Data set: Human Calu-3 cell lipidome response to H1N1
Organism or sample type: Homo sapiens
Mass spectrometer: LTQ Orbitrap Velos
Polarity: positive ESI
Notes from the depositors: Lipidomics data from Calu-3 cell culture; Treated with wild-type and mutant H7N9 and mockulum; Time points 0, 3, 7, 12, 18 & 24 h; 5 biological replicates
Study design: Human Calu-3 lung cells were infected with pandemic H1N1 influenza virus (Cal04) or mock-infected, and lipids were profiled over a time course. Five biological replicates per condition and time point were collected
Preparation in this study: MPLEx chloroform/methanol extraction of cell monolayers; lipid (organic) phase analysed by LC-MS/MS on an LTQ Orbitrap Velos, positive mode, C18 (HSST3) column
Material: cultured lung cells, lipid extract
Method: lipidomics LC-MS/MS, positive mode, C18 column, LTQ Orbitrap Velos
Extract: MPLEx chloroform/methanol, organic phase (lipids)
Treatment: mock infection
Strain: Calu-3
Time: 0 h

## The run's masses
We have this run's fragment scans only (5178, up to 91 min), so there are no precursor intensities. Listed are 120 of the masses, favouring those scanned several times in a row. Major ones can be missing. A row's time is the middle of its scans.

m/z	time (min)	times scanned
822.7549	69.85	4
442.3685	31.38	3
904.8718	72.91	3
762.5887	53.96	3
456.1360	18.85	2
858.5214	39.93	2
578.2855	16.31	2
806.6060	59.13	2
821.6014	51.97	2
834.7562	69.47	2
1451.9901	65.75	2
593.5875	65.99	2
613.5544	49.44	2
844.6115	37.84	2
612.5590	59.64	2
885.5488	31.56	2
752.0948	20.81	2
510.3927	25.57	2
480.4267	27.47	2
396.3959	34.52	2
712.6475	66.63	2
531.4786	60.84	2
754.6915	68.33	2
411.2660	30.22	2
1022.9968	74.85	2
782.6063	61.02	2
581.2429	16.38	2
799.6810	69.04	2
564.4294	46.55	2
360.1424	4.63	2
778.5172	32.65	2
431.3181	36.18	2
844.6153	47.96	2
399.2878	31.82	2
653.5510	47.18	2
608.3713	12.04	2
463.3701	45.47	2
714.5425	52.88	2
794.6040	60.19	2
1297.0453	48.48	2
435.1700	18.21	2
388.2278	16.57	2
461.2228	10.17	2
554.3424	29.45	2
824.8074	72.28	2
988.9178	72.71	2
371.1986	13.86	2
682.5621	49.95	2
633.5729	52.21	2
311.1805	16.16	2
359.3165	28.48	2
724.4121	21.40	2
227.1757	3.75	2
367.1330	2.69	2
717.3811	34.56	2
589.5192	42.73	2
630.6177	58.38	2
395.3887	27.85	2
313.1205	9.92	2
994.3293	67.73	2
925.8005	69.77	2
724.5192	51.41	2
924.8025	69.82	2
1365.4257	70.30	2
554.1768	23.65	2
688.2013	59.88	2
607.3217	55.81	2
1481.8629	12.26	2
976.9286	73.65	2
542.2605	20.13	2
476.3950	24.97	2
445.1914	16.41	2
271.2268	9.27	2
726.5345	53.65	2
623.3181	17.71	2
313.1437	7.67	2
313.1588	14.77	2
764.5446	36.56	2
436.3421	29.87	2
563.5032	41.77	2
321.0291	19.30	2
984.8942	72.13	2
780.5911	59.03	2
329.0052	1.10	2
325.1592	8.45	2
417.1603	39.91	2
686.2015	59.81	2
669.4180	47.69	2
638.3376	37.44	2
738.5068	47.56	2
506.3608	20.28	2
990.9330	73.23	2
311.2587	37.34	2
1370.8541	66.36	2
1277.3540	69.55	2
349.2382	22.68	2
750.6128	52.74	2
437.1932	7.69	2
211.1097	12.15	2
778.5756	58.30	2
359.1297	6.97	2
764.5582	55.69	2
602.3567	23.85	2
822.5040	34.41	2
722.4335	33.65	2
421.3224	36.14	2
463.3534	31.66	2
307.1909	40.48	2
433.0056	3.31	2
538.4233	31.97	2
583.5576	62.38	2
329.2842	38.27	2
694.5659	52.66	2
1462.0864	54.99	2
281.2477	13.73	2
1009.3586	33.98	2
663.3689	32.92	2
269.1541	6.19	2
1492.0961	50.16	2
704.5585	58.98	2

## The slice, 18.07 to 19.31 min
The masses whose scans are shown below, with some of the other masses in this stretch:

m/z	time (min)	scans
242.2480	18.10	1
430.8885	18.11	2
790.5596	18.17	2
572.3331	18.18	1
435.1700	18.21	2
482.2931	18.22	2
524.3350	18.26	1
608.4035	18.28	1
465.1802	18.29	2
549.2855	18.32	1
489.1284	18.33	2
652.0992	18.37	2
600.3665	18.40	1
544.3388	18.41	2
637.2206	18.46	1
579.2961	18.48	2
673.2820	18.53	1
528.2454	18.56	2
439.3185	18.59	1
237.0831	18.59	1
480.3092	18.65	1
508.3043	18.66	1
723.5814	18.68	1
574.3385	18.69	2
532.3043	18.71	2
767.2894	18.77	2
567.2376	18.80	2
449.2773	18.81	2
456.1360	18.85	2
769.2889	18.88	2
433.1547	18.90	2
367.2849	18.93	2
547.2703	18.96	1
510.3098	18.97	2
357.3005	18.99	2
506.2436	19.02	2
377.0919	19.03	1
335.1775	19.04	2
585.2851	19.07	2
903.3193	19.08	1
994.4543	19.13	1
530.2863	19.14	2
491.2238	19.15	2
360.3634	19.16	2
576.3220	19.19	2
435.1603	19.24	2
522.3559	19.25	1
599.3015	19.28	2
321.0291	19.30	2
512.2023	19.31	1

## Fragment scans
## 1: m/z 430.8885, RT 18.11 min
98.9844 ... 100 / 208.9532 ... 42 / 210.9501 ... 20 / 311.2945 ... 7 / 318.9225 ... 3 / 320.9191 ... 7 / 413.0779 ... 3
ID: Likely inorganic or metal-containing ion. Confidence 0.80.

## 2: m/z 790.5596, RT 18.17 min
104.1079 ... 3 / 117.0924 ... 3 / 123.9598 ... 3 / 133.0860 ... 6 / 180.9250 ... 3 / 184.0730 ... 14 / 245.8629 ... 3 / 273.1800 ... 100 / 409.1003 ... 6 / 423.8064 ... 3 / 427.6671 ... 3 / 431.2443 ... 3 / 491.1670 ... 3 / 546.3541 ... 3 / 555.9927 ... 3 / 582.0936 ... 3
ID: Ion formula probably C42H81NO10P+. Some main peaks are unassigned, so the spectrum may be mixed.

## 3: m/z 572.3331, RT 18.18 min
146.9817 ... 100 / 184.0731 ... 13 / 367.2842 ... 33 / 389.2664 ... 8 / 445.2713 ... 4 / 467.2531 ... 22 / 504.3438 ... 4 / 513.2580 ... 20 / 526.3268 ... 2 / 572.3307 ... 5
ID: Ion C27H52NNaO8P+, likely [M+Na]+ of C27H52NO8P; structure open. Confidence 0.97.
Annotated peaks: 572.3307 C27H52NNaO8P+ precursor | 513.2580 C24H43NaO8P+ (C3H9N lost) | 467.2531 C23H41NaO6P+ | 389.2664 C22H38NaO4+ | 367.2842 C22H39O4+ | 146.9817 C2H5NaO4P+
Candidates for C27H52NO8P [M+Na]+, with the chance of each: CCCCCCCCC=CCCCCCCCC(=O)OCC(COP(=O)([O-])OCC[N+](C)(C)C)OC=O: 0.10 | not listed: 0.90

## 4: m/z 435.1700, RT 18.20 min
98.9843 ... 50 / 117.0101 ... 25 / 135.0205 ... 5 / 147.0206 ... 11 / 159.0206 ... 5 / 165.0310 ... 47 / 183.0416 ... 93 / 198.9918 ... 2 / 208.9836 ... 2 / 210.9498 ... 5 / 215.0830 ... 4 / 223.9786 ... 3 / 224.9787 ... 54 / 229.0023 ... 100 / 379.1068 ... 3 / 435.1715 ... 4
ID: Ion C19H33O7P2+, likely [M+H]+ of C19H32O7P2; structure open. Confidence 0.79.
Annotated peaks: 435.1715 C19H33O7P2+ precursor | 229.0023 C5H11O6P2+ | 165.0310 C5H10O4P+ | 159.0206 C6H8O3P+ | 147.0206 C5H8O3P+ | 135.0205 C4H8O3P+ | 98.9843 H4O4P+
Candidates for C19H32O7P2 [M+H]+, with the chance of each: CC(C)(C)c1ccc(OP2OCC(CO)(COP(O)O)CO2)c(C(C)(C)C)c1 (in silico): 0.18 | not listed: 0.82

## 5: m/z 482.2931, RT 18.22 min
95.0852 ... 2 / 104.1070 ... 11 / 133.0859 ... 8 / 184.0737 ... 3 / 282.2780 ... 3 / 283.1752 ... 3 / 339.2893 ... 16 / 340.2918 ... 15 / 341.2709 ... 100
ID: Fragments with one fitting formula: 133.0859 C6H13O3+, 104.1070 C5H14NO+. No formula scored well. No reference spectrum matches.

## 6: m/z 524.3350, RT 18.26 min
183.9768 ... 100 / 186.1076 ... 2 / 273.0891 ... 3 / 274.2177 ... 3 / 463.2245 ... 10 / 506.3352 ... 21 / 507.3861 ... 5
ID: Ion formula probably C25H51NO8P+. Confidence 0.77.

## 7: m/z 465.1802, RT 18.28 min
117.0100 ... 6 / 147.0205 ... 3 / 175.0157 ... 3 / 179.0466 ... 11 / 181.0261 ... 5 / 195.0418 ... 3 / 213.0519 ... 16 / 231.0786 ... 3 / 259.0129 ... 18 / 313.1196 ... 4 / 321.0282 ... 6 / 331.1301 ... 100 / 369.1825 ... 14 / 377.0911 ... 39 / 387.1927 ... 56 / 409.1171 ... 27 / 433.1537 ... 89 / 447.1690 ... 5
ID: Losses from the precursor: CH4O to 433.1537, C4H8 to 409.1171. Formula candidates: C20H35O8P2+ 0.63. Top candidate: [M+H]+ of C20H34O8P2. Assuming C20H35O8P2+: peaks explained: 447.1690 C20H33O7P2+, 433.1537 C19H31O7P2+, 409.1171 C16H27O8P2+, 377.0911 C15H23O7P2+, 369.1825 C19H30O5P+, 321.0282 C11H15O7P2+, 259.0129 C6H13O7P2+, 181.0261 C5H10O5P+, 179.0466 C6H12O4P+. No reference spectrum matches.

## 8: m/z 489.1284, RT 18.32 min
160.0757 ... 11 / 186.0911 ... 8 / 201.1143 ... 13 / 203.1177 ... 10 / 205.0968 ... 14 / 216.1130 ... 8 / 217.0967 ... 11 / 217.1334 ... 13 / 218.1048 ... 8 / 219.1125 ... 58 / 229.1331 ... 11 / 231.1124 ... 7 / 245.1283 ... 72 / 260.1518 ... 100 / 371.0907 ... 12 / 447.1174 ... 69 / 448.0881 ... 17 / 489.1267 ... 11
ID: Likely C=CCN(CC=C)c1cc(NC(C)=O)c(N=Nc2c(Cl)cc([N+](=O)[O-])cc2[N+](=O)[O-])cc1OC (C21H21ClN6O6, [M+H]+). Confidence 0.74. Class: Benzene and substituted derivatives.
Annotated peaks: 489.1267 C21H22ClN6O6+ precursor | 448.0881 C18H17ClN6O6+• | 447.1174 C19H20ClN6O5+ (C2H2O lost) | 371.0907 C18H16ClN4O3+ | 229.1331 C14H17N2O+ | 217.1334 C13H17N2O+ | 216.1130 C12H14N3O+ | 203.1177 C12H15N2O+ | 201.1143 C11H13N4+ | 186.0911 C12H12NO+ | 160.0757 C10H10NO+
Candidates for C21H21ClN6O6 [M+H]+, with the chance of each: C=CCN(CC=C)c1cc(NC(C)=O)c(N=Nc2c(Cl)cc([N+](=O)[O-])cc2[N+](=O)[O-])cc1OC: 0.74 | not listed: 0.26

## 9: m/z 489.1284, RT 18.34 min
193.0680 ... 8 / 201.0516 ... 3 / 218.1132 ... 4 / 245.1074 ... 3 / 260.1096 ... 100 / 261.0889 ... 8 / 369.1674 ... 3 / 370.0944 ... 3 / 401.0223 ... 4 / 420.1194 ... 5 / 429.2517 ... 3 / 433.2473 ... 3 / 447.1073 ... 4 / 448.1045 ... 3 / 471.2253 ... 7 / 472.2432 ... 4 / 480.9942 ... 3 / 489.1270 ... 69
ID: The ion is C21H22ClN6O6+. A better scan would help confirm this.

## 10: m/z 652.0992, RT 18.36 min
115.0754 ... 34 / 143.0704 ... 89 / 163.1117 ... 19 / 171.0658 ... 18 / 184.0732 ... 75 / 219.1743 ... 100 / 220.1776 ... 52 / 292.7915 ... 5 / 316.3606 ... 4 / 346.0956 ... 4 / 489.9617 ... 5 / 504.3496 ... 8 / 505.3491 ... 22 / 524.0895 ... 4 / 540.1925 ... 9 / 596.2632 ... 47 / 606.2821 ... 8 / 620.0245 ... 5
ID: Fragments with one fitting formula: 163.1117 C11H15O+, 143.0704 C7H11O3+, 115.0754 C6H11O2+. No formula scored well. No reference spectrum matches.

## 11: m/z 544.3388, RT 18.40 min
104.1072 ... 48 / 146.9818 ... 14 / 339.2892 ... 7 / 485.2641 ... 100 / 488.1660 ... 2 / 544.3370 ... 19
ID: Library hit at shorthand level: LPC 18:1 | C26H52NO7P | [M+Na]+. Double-bond position and branching are not determined.
Annotated peaks: 544.3370 C26H52NNaO7P+ precursor | 485.2641 C23H43NaO7P+ (C3H9N lost) | 339.2892 C21H39O3+ | 146.9818 C2H5NaO4P+ | 104.1072 C5H14NO+

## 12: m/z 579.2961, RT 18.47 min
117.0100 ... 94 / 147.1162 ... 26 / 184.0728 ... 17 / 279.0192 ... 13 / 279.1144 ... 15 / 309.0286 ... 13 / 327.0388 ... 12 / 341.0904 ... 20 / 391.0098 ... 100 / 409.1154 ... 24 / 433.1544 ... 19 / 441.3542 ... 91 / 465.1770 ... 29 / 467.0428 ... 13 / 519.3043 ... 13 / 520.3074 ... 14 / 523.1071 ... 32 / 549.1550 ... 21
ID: Fragments with one fitting formula: 147.1162 C11H15+. No formula scored well. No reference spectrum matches.

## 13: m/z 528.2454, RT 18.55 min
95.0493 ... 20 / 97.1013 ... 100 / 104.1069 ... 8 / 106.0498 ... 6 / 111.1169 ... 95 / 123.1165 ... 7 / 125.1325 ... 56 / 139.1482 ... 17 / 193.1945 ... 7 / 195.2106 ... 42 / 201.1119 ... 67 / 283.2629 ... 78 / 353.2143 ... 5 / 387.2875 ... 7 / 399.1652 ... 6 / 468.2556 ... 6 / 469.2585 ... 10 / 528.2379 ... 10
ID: Formula candidates: C25H38NO11+ 0.52; C26H42NO6S2+ 0.15. Assuming C25H38NO11+: fragment formulas: 399.1652 C19H27O9+, 201.1119 C10H17O4+, 195.2106 C14H27+, 193.1945 C14H25+, 139.1482 C10H19+, 125.1325 C9H17+, 123.1165 C9H15+, 111.1169 C8H15+, 97.1013 C7H13+, 95.0493 C6H7O+. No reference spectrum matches.

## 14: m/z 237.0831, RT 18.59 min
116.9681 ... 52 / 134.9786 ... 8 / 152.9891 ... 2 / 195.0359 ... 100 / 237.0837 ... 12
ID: Likely inorganic or metal-containing ion. Confidence 0.93.

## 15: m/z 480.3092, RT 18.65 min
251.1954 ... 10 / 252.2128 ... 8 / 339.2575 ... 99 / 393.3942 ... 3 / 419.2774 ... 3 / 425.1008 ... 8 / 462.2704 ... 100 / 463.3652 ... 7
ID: The ion is C23H47NO7P+. A better scan would help confirm this.

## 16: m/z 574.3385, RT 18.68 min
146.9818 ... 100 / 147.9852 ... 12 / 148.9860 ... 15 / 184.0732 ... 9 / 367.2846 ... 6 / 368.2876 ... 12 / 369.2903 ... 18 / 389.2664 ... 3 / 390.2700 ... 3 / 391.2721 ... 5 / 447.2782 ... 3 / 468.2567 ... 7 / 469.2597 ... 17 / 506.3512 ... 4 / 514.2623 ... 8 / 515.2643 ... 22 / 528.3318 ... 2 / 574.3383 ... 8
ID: Ion formula probably C32H48NO8+. This ion alone may not settle the call. Some main peaks are unassigned, so the spectrum may be mixed.

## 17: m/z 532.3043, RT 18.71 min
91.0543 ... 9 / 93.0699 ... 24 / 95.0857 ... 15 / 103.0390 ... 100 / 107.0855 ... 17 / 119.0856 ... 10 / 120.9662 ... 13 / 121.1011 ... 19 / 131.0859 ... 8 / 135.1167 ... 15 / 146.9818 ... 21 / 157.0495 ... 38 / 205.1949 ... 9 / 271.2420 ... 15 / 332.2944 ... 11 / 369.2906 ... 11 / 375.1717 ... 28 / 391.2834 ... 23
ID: Ion C26H47NO8P+, likely [M+H]+ of C26H46NO8P; structure open. Confidence 0.80.
Annotated peaks: 391.2834 C24H39O4+ | 332.2944 C22H38NO+ | 271.2420 C20H31+ | 205.1949 C15H25+ | 157.0495 C7H9O4+ | 135.1167 C10H15+ | 131.0859 C10H11+ | 121.1011 C9H13+ | 119.0856 C9H11+ | 107.0855 C8H11+ | 103.0390 C4H7O3+ | 95.0857 C7H11+ | 93.0699 C7H9+ | 91.0543 C7H7+

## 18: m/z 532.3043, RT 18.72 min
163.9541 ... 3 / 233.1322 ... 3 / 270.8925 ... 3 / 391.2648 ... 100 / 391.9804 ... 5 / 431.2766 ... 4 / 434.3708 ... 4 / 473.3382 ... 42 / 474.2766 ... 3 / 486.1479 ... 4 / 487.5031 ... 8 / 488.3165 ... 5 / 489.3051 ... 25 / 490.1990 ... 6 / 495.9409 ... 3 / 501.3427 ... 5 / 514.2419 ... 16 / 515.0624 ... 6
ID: Ion C26H47NO8P+, likely [M+H]+ of C26H46NO8P; structure open. A better scan would help confirm this. Confidence 0.78.

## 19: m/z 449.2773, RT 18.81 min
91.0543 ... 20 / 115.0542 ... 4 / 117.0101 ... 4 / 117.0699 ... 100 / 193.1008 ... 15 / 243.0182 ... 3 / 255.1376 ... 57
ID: Fragments with one fitting formula: 117.0699 C9H9+, 91.0543 C7H7+. Possible markers: 91.0543 (benzyl or tropylium). No formula scored well. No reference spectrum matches.

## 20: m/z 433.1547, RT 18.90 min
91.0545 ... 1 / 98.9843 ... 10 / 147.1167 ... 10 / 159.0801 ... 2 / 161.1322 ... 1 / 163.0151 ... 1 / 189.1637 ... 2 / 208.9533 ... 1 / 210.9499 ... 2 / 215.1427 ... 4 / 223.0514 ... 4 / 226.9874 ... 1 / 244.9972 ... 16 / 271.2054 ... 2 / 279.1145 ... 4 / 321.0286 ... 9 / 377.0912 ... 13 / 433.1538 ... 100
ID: Losses from the precursor: C4H8 to 377.0912. Fragments with one fitting formula: 161.1322 C12H17+, 147.1167 C11H15+, 91.0545 C7H7+. Formula candidates: C24H27NaO4P+ 0.09. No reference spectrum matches.

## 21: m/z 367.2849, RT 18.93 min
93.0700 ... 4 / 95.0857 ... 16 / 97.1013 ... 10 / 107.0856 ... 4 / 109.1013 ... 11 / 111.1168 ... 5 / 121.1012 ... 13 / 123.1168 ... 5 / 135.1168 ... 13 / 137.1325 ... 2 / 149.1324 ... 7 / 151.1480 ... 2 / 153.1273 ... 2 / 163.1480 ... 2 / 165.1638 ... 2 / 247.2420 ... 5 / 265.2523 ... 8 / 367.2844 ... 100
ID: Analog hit: MG 18:1 | [M+H-H2O]+ | delta +27.9949 | +CO. Ion formula C22H39O4+. The link is tentative.
Annotated peaks: 367.2844 C22H39O4+ precursor | 265.2523 C18H33O+ | 247.2420 C18H31+ | 165.1638 C12H21+ | 163.1480 C12H19+ | 153.1273 C10H17O+ | 151.1480 C11H19+ | 149.1324 C11H17+ | 137.1325 C10H17+ | 135.1168 C10H15+ | 123.1168 C9H15+ | 121.1012 C9H13+ | 111.1168 C8H15+ | 109.1013 C8H13+ | 107.0856 C8H11+ | 97.1013 C7H13+ | 95.0857 C7H11+ | 93.0700 C7H9+

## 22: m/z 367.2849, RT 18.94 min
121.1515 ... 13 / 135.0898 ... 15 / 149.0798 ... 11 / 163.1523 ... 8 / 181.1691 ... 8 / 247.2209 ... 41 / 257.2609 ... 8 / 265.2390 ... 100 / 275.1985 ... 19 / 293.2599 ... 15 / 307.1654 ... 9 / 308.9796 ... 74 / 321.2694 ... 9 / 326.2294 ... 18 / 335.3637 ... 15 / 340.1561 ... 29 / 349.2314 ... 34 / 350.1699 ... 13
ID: The ion is C22H39O4+. A better scan would help confirm this.

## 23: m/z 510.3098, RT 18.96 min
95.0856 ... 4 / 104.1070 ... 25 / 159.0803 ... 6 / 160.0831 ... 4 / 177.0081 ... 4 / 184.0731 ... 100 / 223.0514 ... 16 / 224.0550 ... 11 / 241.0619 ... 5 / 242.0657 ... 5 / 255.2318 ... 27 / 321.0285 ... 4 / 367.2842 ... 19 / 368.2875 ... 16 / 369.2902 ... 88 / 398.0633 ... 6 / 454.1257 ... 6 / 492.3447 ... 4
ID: Losses from the precursor: C2H8NO4P to 369.2902. Fragments with one fitting formula: 104.1070 C5H14NO+. Possible markers: 104.1070 (choline). No formula scored well. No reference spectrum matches.

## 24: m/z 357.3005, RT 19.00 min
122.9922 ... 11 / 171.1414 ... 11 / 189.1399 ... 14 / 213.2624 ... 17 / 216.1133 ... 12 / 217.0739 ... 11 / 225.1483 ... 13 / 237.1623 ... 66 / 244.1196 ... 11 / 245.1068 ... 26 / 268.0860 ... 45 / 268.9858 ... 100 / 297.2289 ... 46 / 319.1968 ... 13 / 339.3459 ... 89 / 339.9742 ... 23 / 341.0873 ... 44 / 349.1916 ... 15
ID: Ion formula probably C21H41O4+. A better scan would help confirm this. Some main peaks are unassigned, so the spectrum may be mixed.

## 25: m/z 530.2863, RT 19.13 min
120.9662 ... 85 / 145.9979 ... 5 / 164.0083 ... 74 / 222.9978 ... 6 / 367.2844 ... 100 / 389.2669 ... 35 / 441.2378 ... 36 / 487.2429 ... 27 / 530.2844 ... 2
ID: Ion C24H46NNaO8P+, likely [M+Na]+ of C24H46NO8P; structure open. Confidence 0.97.
Annotated peaks: 530.2844 C24H46NNaO8P+ precursor | 487.2429 C22H41NaO8P+ (C2H5N lost) | 441.2378 C21H39NaO6P+ (C3H7NO2 lost) | 389.2669 C22H38NaO4+ | 367.2844 C22H39O4+ | 222.9978 C4H9NaO7P+ | 164.0083 C2H8NNaO4P+ | 145.9979 C2H6NNaO3P+
Candidates for C24H46NO8P [M+Na]+, with the chance of each: CCCCCCCCC=CCCCCCCCC(=O)OCC(COP(=O)(O)OCCN)OC=O (in silico): 0.07 | CCCCCCCCC=CCCCCCCCC(=O)OC(COC=O)COP(=O)(O)OCCN (in silico): 0.05 | not listed: 0.88

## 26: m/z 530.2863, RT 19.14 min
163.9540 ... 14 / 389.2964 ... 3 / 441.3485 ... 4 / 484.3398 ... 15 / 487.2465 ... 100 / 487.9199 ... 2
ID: The ion is C24H46NNaO8P+. A better scan would help confirm this.

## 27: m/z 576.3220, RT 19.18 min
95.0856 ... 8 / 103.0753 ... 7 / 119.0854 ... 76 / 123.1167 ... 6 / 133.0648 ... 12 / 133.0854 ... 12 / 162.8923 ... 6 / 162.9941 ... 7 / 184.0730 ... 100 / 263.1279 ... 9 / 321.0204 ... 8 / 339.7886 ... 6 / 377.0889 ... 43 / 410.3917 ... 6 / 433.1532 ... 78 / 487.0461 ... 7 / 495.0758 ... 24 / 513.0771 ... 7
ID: Fragments with one fitting formula: 123.1167 C9H15+, 119.0854 C9H11+, 103.0753 C5H11O2+, 95.0856 C7H11+. No formula scored well. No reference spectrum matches.

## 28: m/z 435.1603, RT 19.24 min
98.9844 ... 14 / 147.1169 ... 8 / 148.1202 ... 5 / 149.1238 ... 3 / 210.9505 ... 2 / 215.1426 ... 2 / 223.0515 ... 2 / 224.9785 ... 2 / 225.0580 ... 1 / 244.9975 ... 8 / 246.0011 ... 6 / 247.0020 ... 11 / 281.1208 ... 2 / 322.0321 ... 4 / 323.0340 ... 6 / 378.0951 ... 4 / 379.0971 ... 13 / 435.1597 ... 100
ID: Losses from the precursor: C4H8 to 379.0971. Fragments with one fitting formula: 147.1169 C11H15+. No formula scored well. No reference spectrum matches.

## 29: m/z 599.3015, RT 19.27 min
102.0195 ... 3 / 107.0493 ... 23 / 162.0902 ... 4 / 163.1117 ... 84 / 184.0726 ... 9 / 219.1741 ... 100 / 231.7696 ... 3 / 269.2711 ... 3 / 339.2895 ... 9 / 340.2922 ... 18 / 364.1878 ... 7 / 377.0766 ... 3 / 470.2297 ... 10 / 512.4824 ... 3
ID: Fragments with one fitting formula: 163.1117 C11H15O+, 107.0493 C7H7O+. No formula scored well. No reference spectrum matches.

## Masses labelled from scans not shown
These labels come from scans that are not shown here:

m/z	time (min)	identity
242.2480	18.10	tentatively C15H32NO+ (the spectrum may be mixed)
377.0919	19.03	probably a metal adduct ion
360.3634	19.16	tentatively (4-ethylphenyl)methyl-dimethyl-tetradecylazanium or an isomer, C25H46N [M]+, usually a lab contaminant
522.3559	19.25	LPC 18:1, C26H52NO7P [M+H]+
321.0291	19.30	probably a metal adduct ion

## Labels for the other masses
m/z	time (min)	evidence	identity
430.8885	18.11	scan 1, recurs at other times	probably an inorganic or metal-containing ion (perhaps background, or a peak's tail)
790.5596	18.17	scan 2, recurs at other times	tentatively C42H81NO10P+ (the spectrum may be mixed) (perhaps background, or a peak's tail)
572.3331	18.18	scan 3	probably C27H52NO8P [M+Na]+
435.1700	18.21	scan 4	probably C19H32O7P2 [M+H]+
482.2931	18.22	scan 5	unlabelled
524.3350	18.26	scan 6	tentatively C25H51NO8P+
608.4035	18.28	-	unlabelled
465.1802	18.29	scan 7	unlabelled
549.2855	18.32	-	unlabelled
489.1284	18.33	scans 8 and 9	likely C=CCN(CC=C)c1cc(NC(C)=O)c(N=Nc2c(Cl)cc([N+](=O)[O-])cc2[N+](=O)[O-])cc1OC, C21H21ClN6O6 [M+H]+, usually a lab contaminant
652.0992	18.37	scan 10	unlabelled
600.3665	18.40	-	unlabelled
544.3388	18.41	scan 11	putatively LPC 18:1, C26H52NO7P [M+Na]+
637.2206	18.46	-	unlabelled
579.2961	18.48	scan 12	unlabelled
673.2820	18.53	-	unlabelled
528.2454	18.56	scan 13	unlabelled
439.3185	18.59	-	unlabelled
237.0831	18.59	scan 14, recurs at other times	probably an inorganic or metal-containing ion (perhaps background, or a peak's tail)
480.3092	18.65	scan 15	probably C23H47NO7P+
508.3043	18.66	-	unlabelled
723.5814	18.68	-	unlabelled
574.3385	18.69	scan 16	tentatively C32H48NO8+ (the spectrum may be mixed)
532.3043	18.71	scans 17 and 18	probably C26H46NO8P [M+H]+
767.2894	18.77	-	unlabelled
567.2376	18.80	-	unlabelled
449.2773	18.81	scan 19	unlabelled
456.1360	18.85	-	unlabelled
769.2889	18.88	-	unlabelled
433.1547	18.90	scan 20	unlabelled
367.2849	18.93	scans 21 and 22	C22H39O4+
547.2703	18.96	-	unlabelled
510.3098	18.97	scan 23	unlabelled
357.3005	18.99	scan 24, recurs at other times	tentatively C21H41O4+ (the spectrum may be mixed) (perhaps background, or a peak's tail)
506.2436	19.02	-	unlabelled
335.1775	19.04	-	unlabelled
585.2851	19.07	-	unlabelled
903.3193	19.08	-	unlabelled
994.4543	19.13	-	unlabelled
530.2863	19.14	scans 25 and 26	probably C24H46NO8P [M+Na]+
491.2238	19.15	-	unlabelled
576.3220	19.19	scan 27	unlabelled
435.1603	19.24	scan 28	unlabelled
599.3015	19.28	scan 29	unlabelled
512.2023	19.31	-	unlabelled